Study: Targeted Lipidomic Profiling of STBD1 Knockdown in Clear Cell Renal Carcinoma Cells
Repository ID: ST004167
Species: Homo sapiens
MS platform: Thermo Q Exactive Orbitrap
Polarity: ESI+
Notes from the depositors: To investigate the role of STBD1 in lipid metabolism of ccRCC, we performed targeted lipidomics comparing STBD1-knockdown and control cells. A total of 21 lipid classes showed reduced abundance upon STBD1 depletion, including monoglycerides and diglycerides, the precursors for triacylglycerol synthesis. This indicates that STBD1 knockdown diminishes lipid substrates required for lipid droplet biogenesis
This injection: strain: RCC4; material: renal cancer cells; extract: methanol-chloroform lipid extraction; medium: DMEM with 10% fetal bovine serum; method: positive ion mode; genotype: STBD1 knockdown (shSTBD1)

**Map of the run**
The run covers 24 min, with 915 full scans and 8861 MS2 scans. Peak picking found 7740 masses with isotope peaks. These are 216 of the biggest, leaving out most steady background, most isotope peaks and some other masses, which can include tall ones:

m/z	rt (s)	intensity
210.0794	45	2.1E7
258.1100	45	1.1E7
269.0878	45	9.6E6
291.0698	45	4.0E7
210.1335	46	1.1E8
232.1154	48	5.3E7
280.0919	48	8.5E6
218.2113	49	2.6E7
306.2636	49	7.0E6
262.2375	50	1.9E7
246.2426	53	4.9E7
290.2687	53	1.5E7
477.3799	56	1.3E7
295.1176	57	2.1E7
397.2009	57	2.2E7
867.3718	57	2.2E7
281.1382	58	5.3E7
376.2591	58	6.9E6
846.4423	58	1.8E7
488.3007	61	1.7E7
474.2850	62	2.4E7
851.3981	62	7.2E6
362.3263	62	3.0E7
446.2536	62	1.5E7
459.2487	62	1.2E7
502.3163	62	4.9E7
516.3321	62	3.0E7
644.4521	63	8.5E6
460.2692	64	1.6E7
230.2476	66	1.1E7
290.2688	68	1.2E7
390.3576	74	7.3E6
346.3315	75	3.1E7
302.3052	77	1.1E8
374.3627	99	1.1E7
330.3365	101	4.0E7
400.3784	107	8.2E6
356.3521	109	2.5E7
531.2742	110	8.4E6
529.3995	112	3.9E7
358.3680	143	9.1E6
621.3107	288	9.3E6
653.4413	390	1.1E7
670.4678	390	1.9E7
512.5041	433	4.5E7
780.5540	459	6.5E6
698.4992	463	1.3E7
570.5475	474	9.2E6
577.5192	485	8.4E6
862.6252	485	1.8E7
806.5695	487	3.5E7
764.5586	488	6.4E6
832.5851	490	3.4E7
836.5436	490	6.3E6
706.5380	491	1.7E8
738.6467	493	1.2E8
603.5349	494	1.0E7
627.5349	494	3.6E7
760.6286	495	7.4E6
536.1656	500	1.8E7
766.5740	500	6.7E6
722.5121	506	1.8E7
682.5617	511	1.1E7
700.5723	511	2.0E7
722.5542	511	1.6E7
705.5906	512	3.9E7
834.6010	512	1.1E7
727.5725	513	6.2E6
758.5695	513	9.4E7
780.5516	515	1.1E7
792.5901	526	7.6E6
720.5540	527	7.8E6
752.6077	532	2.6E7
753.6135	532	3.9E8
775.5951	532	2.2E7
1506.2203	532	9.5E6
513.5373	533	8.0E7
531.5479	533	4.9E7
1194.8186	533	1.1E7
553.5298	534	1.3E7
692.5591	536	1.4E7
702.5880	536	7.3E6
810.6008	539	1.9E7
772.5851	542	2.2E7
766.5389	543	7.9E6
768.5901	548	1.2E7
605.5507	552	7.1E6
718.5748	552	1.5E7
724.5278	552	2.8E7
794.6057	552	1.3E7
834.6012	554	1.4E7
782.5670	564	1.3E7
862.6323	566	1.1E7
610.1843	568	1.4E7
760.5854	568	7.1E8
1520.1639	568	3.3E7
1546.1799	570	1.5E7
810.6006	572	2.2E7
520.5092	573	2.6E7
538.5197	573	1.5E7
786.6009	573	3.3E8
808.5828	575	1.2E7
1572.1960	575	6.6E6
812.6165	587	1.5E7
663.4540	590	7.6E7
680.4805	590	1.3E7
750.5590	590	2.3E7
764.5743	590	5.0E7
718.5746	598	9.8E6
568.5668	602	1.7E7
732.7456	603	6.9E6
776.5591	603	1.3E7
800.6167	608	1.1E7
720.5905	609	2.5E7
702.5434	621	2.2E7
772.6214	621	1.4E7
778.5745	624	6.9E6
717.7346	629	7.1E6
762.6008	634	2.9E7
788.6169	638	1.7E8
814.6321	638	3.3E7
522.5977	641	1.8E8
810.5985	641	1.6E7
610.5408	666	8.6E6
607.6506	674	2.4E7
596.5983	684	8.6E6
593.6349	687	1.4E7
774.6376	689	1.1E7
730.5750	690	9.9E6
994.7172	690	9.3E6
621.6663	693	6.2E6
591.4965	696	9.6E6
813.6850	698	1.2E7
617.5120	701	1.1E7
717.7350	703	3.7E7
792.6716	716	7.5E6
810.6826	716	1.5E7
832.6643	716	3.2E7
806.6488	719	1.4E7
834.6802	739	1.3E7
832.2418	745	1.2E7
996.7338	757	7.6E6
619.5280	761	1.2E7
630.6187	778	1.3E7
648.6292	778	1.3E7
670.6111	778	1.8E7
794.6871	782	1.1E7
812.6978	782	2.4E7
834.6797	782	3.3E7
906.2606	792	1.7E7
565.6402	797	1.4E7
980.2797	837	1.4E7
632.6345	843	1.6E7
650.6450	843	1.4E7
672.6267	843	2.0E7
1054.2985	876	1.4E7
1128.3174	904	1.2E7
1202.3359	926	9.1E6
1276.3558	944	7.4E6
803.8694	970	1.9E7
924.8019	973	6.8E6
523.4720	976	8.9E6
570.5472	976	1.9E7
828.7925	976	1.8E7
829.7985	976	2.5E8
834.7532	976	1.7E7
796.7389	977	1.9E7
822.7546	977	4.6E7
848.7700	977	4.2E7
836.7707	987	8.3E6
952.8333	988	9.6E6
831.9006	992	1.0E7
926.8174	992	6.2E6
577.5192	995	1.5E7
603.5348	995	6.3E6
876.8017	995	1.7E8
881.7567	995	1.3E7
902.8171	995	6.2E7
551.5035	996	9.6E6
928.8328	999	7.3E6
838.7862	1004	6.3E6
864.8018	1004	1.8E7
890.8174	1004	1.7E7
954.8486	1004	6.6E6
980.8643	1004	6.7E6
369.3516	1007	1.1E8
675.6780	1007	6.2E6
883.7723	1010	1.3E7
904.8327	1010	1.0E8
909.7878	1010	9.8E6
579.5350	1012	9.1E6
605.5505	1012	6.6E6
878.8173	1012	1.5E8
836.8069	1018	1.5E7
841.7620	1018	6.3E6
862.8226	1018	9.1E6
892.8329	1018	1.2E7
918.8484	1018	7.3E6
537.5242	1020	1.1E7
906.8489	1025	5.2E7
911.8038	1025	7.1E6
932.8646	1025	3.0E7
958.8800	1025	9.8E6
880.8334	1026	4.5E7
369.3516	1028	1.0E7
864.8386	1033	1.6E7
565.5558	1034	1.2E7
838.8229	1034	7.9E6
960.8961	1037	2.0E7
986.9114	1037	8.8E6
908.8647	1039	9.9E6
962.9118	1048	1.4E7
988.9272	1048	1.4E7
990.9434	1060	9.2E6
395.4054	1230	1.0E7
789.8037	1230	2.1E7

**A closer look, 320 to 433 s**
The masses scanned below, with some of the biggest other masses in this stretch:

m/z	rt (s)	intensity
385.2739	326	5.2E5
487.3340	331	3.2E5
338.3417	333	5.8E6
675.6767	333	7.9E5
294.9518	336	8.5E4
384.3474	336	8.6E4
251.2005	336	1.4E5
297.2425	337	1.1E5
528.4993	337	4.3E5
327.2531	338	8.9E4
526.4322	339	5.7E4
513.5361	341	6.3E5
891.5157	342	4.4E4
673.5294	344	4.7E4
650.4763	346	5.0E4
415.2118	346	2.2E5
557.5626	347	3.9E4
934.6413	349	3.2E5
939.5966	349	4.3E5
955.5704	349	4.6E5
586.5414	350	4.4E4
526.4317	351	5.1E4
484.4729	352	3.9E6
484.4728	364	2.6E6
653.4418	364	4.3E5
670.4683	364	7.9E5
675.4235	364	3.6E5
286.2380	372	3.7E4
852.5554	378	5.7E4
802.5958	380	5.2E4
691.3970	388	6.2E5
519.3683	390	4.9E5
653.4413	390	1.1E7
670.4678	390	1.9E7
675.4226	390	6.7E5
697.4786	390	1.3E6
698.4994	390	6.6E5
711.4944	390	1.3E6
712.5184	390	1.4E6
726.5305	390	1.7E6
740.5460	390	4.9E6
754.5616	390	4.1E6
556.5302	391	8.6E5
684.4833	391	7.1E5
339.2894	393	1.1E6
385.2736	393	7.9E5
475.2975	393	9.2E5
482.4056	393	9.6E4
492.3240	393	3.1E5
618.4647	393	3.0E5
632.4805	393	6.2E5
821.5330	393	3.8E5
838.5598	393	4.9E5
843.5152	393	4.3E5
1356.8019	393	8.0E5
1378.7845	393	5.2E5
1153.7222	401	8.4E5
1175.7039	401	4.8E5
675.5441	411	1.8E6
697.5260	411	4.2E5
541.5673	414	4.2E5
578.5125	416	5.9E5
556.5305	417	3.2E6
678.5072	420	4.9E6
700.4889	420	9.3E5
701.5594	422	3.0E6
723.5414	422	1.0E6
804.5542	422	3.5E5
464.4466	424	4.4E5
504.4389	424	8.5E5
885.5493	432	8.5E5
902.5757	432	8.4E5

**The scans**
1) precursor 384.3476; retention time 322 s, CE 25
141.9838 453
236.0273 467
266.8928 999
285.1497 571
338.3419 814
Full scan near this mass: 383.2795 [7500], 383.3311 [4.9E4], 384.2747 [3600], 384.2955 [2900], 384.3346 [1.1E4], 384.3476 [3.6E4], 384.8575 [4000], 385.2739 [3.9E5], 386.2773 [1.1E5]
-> Best ion formula, uncertain: C23H46NO3+.

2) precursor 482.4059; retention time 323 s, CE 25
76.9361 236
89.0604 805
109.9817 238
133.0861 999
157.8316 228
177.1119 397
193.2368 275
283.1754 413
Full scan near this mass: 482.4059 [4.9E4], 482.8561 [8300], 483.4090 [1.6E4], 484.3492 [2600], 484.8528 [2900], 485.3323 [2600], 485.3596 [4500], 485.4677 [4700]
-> Ion C25H56NO7+, likely [M+NH4]+ of C25H52O7; structure open. This scan alone may not settle the call. Estimated probability 0.92.

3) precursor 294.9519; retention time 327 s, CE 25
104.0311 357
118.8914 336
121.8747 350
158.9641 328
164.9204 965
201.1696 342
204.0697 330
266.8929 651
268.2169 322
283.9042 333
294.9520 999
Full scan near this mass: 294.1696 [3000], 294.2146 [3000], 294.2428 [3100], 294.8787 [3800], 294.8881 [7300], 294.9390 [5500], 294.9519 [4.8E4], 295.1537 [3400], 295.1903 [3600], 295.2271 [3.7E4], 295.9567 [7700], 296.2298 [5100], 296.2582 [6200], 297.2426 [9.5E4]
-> Reads as inorganic or metal-containing ion. Estimated probability 0.65. The spectrum may be mixed.

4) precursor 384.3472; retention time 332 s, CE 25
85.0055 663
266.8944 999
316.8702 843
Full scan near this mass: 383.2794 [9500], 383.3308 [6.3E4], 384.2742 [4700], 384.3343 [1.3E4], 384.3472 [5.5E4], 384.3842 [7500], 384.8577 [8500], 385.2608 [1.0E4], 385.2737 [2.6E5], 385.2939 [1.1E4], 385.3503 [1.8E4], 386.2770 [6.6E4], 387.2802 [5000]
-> Best ion formula, uncertain: C23H46NO3+.

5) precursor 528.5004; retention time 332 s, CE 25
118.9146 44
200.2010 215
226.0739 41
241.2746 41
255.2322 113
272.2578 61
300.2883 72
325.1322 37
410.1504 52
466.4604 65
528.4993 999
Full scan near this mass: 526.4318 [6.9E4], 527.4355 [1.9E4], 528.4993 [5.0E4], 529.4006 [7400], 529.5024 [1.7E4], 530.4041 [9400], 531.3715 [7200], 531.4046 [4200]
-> Best ion formula, uncertain: C32H66NO4+. This scan alone may not settle the call.

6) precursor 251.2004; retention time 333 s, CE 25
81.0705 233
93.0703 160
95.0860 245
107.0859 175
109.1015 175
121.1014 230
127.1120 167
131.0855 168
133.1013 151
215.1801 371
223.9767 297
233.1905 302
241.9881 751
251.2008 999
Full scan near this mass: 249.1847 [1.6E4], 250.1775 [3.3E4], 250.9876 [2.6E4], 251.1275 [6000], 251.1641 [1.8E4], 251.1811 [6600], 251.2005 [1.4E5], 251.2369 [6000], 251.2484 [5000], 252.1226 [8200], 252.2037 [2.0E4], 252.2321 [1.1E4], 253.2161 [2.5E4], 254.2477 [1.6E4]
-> Composition C16H27O2+; not identified further. Estimated probability 0.91.
Peak assignments:
- m/z 81.0705 C6H9+ loss of C10H18O2
- m/z 93.0703 C7H9+ loss of C9H18O2
- m/z 95.0860 C7H11+ loss of C9H16O2
- m/z 107.0859 C8H11+ loss of C8H16O2
- m/z 109.1015 C8H13+ loss of C8H14O2
- m/z 121.1014 C9H13+ loss of C7H14O2
- m/z 127.1120 C8H15O+ loss of C8H12O
- m/z 131.0855 C10H11+
- m/z 133.1013 C10H13+ loss of C6H14O2
- m/z 215.1801 C16H23+ loss of 2 H2O
- m/z 233.1905 C16H25O+ loss of H2O
- m/z 251.2008 C16H27O2+ precursor

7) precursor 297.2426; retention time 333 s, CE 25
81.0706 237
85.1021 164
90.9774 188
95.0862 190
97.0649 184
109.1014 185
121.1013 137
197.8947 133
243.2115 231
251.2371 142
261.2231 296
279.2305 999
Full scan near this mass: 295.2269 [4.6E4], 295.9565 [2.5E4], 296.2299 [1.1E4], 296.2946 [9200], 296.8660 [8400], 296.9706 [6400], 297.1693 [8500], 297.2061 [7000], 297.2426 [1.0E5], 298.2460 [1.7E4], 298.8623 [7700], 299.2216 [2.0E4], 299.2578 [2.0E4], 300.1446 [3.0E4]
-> Composition C18H33O3+; not identified further. Estimated probability 1.00.
Peak assignments:
- m/z 81.0706 C6H9+
- m/z 85.1021 C6H13+
- m/z 95.0862 C7H11+
- m/z 97.0649 C6H9O+
- m/z 109.1014 C8H13+ loss of C10H20O3
- m/z 121.1013 C9H13+ loss of C9H20O3
- m/z 243.2115 C18H27+ loss of 3 H2O
- m/z 261.2231 C18H29O+ loss of 2 H2O

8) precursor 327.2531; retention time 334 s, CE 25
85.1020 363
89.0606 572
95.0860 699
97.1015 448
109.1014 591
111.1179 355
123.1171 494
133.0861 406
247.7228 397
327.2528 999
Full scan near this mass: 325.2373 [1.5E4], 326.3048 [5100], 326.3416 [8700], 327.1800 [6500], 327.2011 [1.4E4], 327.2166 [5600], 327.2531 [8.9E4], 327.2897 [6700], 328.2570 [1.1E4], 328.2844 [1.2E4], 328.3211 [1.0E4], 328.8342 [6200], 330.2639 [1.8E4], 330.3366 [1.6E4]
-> Best ion formula, uncertain: C19H35O4+. Estimated probability 0.82.
Peak assignments:
- m/z 85.1020 C6H13+
- m/z 95.0860 C7H11+
- m/z 97.1015 C7H13+
- m/z 109.1014 C8H13+
- m/z 111.1179 C8H15+
- m/z 123.1171 C9H15+
- m/z 327.2528 C19H35O4+ precursor

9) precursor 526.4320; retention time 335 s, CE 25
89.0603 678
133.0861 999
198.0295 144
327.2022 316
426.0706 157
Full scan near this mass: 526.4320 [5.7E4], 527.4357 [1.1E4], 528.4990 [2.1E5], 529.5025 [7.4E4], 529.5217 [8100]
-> Ion C27H60NO8+, likely [M+NH4]+ of C27H56O8; structure open. Estimated probability 0.75.
Peak assignments:
- m/z 327.2022 C14H31O8+ loss of C13H29N
Structure candidates for C27H56O8 [M+NH4]+, most likely first:
- 0.12 CCCCCCCCCCCCCOCCOCCOCCOCCOCCOCCOCCO
- 0.88 none of these

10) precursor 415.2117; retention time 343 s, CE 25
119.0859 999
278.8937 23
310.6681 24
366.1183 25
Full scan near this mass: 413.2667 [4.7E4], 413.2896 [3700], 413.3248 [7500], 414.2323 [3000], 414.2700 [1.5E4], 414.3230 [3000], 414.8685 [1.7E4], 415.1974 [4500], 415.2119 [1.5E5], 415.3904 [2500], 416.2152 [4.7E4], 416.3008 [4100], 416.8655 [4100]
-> Composition C24H31O6+; not identified further. Estimated probability 0.94.
Peak assignments:
- m/z 119.0859 C9H11+
Structure candidates, most likely first:
- 0.47 Schizandrin, COc1cc2c(c(OC)c1OC)-c1c(cc(OC)c(OC)c1OC)CC(C)(O)C(C)C2 as [M+H-H2O]+
- 0.05 Dimethyldibenzylidene sorbitol, Cc1ccc(C2OC3COC(c4ccc(C)c(C)c4)OC3C(C(O)CO)O2)cc1C as [M+H]+
- 0.03 CCc1ccc(C2OC3COC(c4ccc(CC)cc4)OC3C(C(O)CO)O2)cc1 as [M+H]+
- 0.45 none of these

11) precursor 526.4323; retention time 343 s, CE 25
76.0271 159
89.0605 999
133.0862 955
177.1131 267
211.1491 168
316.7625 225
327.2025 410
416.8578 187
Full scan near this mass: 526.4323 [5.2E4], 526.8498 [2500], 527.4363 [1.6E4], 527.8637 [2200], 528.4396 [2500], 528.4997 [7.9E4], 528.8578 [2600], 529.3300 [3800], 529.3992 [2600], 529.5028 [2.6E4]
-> Ion C27H60NO8+, likely [M+NH4]+ of C27H56O8; structure open. Estimated probability 0.96. Class: Organooxygen compounds.
Peak assignments:
- m/z 211.1491 C16H19+
- m/z 327.2025 C14H31O8+ loss of C13H29N
Structure candidates for C27H56O8 [M+NH4]+, most likely first:
- 0.19 CCCCCCCCCCCCCOCCOCCOCCOCCOCCOCCOCCO
- 0.10 CCCCCCCCCCCC(C)OCCOCCOCCOCCOCCOCCOCCO (in silico)
- 0.71 none of these

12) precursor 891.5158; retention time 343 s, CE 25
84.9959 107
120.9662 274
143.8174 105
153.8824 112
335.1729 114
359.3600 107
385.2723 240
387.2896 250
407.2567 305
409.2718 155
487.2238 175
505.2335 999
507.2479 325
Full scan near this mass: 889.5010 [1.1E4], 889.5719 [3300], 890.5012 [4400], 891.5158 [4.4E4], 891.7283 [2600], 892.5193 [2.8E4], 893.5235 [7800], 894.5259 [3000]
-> Ion C50H77NaO10P+, likely [M+Na]+ of C50H77O10P; structure open. Estimated probability 0.77. Class: Glycerophospholipids.
Peak assignments:
- m/z 387.2896 C23H40NaO3+
- m/z 487.2238 C25H37NaO6P+
- m/z 505.2335 C25H39NaO7P+

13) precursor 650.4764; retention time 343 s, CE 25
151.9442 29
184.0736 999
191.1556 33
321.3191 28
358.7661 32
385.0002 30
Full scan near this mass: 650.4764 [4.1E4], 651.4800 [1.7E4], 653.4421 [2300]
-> phosphatidylcholine; PC 26:0; C34H68NO8P; [M+H]+.
Peak assignments:
- m/z 184.0736 C5H15NO4P+

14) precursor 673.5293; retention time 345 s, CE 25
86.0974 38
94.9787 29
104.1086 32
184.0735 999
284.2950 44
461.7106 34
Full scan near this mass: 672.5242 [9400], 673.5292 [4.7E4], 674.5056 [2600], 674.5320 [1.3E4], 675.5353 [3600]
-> SM 32:2;O2, C37H73N2O6P, [M+H]+; sphingomyelin by its class-specific fragments. Only the total of carbons and double bonds is known.
Peak assignments:
- m/z 184.0735 C5H15NO4P+

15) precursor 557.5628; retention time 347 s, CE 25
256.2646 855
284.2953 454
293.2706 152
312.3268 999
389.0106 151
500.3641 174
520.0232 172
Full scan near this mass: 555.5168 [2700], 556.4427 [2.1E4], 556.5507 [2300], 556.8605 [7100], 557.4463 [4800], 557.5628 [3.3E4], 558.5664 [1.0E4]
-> Formula candidates: C34H73N2O3+, score 0.30.

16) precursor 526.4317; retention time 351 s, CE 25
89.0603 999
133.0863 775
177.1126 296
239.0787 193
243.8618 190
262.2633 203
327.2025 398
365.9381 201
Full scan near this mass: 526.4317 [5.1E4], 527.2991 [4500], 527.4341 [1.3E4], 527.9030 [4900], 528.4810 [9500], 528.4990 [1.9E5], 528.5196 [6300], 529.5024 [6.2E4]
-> Ion C27H60NO8+, likely [M+NH4]+ of C27H56O8; structure open. Estimated probability 0.95. Class: Organooxygen compounds.
Peak assignments:
- m/z 327.2025 C14H31O8+ loss of C13H29N
Structure candidates for C27H56O8 [M+NH4]+, most likely first:
- 0.19 CCCCCCCCCCCCCOCCOCCOCCOCCOCCOCCOCCO
- 0.10 CCCCCCCCCCCC(C)OCCOCCOCCOCCOCCOCCOCCO (in silico)
- 0.71 none of these

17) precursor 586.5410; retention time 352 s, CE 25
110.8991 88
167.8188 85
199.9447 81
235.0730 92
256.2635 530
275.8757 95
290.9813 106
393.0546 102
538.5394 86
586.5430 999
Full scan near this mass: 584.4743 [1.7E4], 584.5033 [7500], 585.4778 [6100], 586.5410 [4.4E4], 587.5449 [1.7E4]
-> Best ion formula, uncertain: C35H72NO5+.

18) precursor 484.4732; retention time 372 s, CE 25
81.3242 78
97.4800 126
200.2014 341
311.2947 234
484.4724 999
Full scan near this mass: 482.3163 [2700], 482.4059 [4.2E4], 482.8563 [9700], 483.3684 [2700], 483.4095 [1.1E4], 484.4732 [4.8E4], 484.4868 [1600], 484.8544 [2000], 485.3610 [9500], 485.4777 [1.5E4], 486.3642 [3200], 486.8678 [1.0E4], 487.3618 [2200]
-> Best ion formula, uncertain: C30H62NO3+. This scan alone may not settle the call.

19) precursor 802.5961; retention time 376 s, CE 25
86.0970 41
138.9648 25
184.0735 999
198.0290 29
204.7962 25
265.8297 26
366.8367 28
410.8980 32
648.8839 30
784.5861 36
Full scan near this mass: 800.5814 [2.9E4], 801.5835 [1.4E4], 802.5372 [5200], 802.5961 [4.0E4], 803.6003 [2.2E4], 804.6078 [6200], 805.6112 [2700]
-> Lipid PC 36:2;O (C44H84NO9P, [M+H]+); chains and positions are not fixed. Estimated probability 0.91.
Peak assignments:
- m/z 86.0970 C5H12N+
- m/z 184.0735 C5H15NO4P+

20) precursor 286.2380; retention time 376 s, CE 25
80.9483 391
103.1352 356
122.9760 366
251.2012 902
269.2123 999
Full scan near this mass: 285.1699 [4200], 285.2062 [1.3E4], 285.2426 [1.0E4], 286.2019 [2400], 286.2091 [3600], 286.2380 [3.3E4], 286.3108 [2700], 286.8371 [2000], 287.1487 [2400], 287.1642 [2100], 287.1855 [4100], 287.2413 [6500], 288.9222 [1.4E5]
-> Composition C16H32NO3+; not identified further. Estimated probability 0.97.
Peak assignments:
- m/z 251.2012 C16H27O2+ loss of H2O + NH3
- m/z 269.2123 C16H29O3+ loss of NH3

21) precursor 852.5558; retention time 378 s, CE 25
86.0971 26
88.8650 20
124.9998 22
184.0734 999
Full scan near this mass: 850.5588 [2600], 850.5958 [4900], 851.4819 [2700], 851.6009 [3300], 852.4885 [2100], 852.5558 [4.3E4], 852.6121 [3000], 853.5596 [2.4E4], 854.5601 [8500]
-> PC 42:11, C50H78NO8P, [M+H]+; phosphatidylcholine by its class-specific fragments. Only the total of carbons and double bonds is known.
Peak assignments:
- m/z 184.0734 C5H15NO4P+

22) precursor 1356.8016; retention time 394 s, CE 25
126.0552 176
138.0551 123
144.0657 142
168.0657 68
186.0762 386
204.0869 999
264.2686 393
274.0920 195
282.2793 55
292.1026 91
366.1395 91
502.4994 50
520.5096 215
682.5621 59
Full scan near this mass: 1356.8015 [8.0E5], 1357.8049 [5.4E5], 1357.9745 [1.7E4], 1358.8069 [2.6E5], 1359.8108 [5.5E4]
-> Ion C65H118N3O26+, likely [M+H]+ of C65H117N3O26; structure open. Estimated probability 0.98. Class: Sphingolipids.
Peak assignments:
- m/z 126.0552 C6H8NO2+
- m/z 138.0551 C7H8NO2+
- m/z 144.0657 C6H10NO3+
- m/z 168.0657 C8H10NO3+
- m/z 186.0762 C8H12NO4+
- m/z 204.0869 C8H14NO5+
- m/z 502.4994 C34H64NO+
Structure candidates for C65H117N3O26 [M+H]+, most likely first:
- 0.48 GM2 d18:1/16:0, CCCCCCCCCCCCCC=CC(O)C(COC1OC(CO)C(OC2OC(CO)C(OC3OC(CO)C(O)C(O)C3NC(C)=O)C(OC3(C(=O)O)CC(O)C(NC(C)=O)C(C(O)C(O)CO)O3)C2O)C(O)C1O)NC(=O)CCCCCCCCCCCCCCC
- 0.05 CCCCCCCCCCCCCC=CC(O)C(COC1OC(CO)C(OC2OC(CO)C(OC3OC(COC4(C(=O)O)CC(O)C(NC(C)=O)C(C(O)C(O)CO)O4)C(O)C(O)C3NC(C)=O)C(O)C2O)C(O)C1O)NC(=O)CCCCCCCCCCCCCCC
- 0.47 none of these

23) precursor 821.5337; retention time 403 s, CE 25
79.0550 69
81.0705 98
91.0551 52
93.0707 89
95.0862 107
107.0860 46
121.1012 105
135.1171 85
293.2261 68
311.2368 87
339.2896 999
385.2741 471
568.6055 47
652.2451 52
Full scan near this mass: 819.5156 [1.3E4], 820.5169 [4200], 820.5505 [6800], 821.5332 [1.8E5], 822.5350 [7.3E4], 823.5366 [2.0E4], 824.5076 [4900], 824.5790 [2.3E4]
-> Best ion formula, uncertain: C46H78O10P+.

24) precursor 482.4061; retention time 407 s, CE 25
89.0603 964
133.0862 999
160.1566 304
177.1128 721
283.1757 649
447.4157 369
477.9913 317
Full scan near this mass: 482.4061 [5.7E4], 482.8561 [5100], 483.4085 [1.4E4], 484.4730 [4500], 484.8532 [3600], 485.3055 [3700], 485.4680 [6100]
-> Tentatively CCCCCCCCCCCCCOCCOCCOCCOCCOCCOCCO or a related isomer (C25H52O7, [M+NH4]+). Estimated probability 0.52.
Peak assignments:
- m/z 283.1757 C12H27O7+ loss of C13H29N
Structure candidates for C25H52O7 [M+NH4]+, most likely first:
- 0.31 CCCCCCCCCCCCCOCCOCCOCCOCCOCCOCCO
- 0.69 none of these

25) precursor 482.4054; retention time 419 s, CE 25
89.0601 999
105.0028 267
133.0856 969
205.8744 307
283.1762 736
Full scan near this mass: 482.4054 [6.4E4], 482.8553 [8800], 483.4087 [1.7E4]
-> Ion C25H56NO7+, likely [M+NH4]+ of C25H52O7; structure open. Estimated probability 0.91. Class: Organooxygen compounds. This scan alone may not settle the call.
Peak assignments:
- m/z 283.1762 C12H27O7+ loss of C13H29N
Structure candidates for C25H52O7 [M+NH4]+, most likely first:
- 0.23 CCCCCCCCCCCCCOCCOCCOCCOCCOCCOCCO
- 0.05 CCCCCCCCCCCC(C)OCCOCCOCCOCCOCCOCCO (in silico)
- 0.72 none of these

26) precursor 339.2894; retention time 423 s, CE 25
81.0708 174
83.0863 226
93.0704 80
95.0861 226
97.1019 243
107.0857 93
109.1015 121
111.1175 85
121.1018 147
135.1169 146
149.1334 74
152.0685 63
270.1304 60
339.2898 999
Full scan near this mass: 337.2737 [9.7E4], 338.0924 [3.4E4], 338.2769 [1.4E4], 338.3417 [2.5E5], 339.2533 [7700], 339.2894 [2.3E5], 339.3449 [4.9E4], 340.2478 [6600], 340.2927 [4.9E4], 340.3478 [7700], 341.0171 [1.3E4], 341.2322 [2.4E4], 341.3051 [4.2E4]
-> Composition C21H39O3+; not identified further. Estimated probability 1.00. Class: Glycerolipids. Possibly formed in the source.
Peak assignments:
- m/z 81.0708 C6H9+
- m/z 83.0863 C6H11+
- m/z 93.0704 C7H9+
- m/z 95.0861 C7H11+
- m/z 97.1019 C7H13+
- m/z 107.0857 C8H11+
- m/z 109.1015 C8H13+
- m/z 111.1175 C8H15+
- m/z 121.1018 C9H13+
- m/z 135.1169 C10H15+
- m/z 149.1334 C11H17+ loss of C10H22O3
- m/z 339.2898 C21H39O3+ precursor

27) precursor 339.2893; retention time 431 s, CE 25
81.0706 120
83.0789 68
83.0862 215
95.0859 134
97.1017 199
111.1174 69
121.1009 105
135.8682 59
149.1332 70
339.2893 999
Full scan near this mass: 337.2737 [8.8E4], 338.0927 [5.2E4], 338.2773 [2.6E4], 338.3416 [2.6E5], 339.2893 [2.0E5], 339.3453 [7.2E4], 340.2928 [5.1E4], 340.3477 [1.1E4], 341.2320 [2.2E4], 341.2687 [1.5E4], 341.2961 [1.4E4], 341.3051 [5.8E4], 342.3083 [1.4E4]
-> Composition C21H39O3+; not identified further. Estimated probability 1.00. Class: Glycerolipids. Possibly formed in the source.
Peak assignments:
- m/z 81.0706 C6H9+
- m/z 83.0862 C6H11+
- m/z 95.0859 C7H11+
- m/z 97.1017 C7H13+
- m/z 111.1174 C8H15+
- m/z 121.1009 C9H13+
- m/z 149.1332 C11H17+ loss of C10H22O3
- m/z 339.2893 C21H39O3+ precursor

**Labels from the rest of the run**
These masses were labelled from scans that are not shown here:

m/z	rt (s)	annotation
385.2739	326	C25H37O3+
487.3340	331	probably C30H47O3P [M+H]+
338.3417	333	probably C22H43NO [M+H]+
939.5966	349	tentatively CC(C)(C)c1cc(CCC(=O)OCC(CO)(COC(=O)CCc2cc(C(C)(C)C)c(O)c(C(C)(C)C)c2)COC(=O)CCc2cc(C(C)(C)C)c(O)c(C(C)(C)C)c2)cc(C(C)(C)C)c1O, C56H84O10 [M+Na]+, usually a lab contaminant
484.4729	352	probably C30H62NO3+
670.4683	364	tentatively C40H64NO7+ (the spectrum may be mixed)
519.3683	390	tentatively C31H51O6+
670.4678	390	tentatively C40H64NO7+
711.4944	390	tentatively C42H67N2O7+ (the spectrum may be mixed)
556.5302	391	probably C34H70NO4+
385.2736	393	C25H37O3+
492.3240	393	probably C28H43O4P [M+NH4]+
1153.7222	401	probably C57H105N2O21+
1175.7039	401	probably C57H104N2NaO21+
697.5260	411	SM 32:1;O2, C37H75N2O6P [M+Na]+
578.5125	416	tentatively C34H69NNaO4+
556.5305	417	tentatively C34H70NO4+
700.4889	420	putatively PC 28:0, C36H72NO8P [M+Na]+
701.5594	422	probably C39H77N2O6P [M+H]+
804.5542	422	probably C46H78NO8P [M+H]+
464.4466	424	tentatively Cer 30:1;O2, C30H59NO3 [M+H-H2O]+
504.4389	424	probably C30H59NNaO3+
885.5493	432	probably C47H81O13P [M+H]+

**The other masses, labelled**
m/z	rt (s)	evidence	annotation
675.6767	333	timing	probably [2M+H]+ of the molecule that gives 338.3417 (C22H43NO)
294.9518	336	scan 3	probably an inorganic or metal-containing ion
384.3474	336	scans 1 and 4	tentatively C23H46NO3+
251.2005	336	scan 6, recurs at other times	C16H27O2+ (perhaps background, or a peak's tail)
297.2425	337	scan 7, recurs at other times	C18H33O3+ (perhaps background, or a peak's tail)
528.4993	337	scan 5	tentatively C32H66NO4+
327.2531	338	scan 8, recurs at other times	tentatively C19H35O4+ (perhaps background, or a peak's tail)
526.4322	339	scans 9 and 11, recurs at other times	probably C27H56O8 [M+NH4]+ (perhaps background, or a peak's tail)
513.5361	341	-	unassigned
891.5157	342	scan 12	probably C50H77O10P [M+Na]+
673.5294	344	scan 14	SM 32:2;O2, C37H73N2O6P [M+H]+
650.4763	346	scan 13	PC 26:0, C34H68NO8P [M+H]+
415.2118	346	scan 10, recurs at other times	C24H31O6+ (perhaps background, or a peak's tail)
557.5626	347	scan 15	unassigned
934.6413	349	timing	probably [M+NH4]+ of the molecule that gives 939.5966 (C56H84O10), usually a lab contaminant
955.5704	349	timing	probably [M+K]+ of the molecule that gives 939.5966 (C56H84O10), usually a lab contaminant
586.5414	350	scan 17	tentatively C35H72NO5+
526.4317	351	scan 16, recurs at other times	probably C27H56O8 [M+NH4]+ (perhaps background, or a peak's tail)
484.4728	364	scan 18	tentatively C30H62NO3+
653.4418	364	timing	probably [M+H]+ of the molecule that gives 670.4683 (tentatively C40H60O7)
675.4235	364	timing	probably [M+Na]+ of the molecule that gives 670.4683 (tentatively C40H60O7)
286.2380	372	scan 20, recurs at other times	C16H32NO3+ (perhaps background, or a peak's tail)
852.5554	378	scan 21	PC 42:11, C50H78NO8P [M+H]+
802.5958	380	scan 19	PC 36:2;O, C44H84NO9P [M+H]+
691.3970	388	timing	probably [M+K]+ of the molecule that gives 670.4678 (tentatively C40H60O7)
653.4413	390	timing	probably [M+H]+ of the molecule that gives 670.4678 (tentatively C40H60O7)
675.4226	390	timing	probably [M+Na]+ of the molecule that gives 670.4678 (tentatively C40H60O7)
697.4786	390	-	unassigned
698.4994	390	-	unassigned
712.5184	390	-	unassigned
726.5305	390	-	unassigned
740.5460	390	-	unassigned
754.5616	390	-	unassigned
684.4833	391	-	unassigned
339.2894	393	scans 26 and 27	C21H39O3+
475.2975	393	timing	probably [M+H]+ of the molecule that gives 492.3240 (C28H43O4P)
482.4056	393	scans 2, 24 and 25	tentatively CCCCCCCCCCCCCOCCOCCOCCOCCOCCOCCO or an isomer, C25H52O7 [M+NH4]+, usually a lab contaminant
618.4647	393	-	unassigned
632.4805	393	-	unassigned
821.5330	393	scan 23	tentatively C46H78O10P+, which with 843.5152 and 838.5598 fits [M+H]+ of C46H77O10P
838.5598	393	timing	probably [M+NH4]+ of the molecule that gives 821.5330 (tentatively C46H77O10P)
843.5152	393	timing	probably [M+Na]+ of the molecule that gives 821.5330 (tentatively C46H77O10P)
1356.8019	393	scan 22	probably C65H117N3O26 [M+H]+
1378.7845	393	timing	probably [M+Na]+ of the molecule that gives 1356.8019 (C65H117N3O26)
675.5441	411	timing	probably [M+H]+ of the molecule that gives 697.5260 (SM 32:1;O2)
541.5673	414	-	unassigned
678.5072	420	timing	probably [M+H]+ of the molecule that gives 700.4889 (putatively PC 28:0)
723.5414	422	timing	probably [M+Na]+ of the molecule that gives 701.5594 (C39H77N2O6P)
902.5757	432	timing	probably [M+NH4]+ of the molecule that gives 885.5493 (C47H81O13P)

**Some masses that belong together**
- At 333 s, 2 masses probably come from one molecule, C22H43NO: 338.3417 [M+H]+ and 675.6767 [2M+H]+.
- At 349 s, 3 masses probably come from one molecule, tentatively CC(C)(C)c1cc(CCC(=O)OCC(CO)(COC(=O)CCc2cc(C(C)(C)C)c(O)c(C(C)(C)C)c2)COC(=O)CCc2cc(C(C)(C)C)c(O)c(C(C)(C)C)c2)cc(C(C)(C)C)c1O (C56H84O10), usually a lab contaminant: 939.5966 [M+Na]+, 934.6413 [M+NH4]+ and 955.5704 [M+K]+.
- At 364 s, 3 masses probably come from one molecule, C40H60O7: 670.4683 [M+NH4]+, 653.4418 [M+H]+ and 675.4235 [M+Na]+.
- At 390 s, 4 masses probably come from one molecule, C40H60O7: 670.4678 [M+NH4]+, 653.4413 [M+H]+, 675.4226 [M+Na]+ and 691.3970 [M+K]+.
- At 393 s, 2 masses probably come from one molecule, C65H117N3O26: 1356.8019 [M+H]+ and 1378.7845 [M+Na]+.
- At 393 s, 2 masses probably come from one molecule, C28H43O4P: 492.3240 [M+NH4]+ and 475.2975 [M+H]+.
- At 393 s, 3 masses probably come from one molecule, C46H77O10P: 821.5330 [M+H]+, 843.5152 [M+Na]+ and 838.5598 [M+NH4]+.
- At 411 s, 2 masses probably come from one molecule, SM 32:1;O2 (C37H75N2O6P): 697.5260 [M+Na]+ and 675.5441 [M+H]+.
- At 420 s, 2 masses probably come from one molecule, putatively PC 28:0 (C36H72NO8P): 700.4889 [M+Na]+ and 678.5072 [M+H]+.
- At 422 s, 2 masses probably come from one molecule, C39H77N2O6P: 701.5594 [M+H]+ and 723.5414 [M+Na]+.
- At 432 s, 2 masses probably come from one molecule, C47H81O13P: 885.5493 [M+H]+ and 902.5757 [M+NH4]+.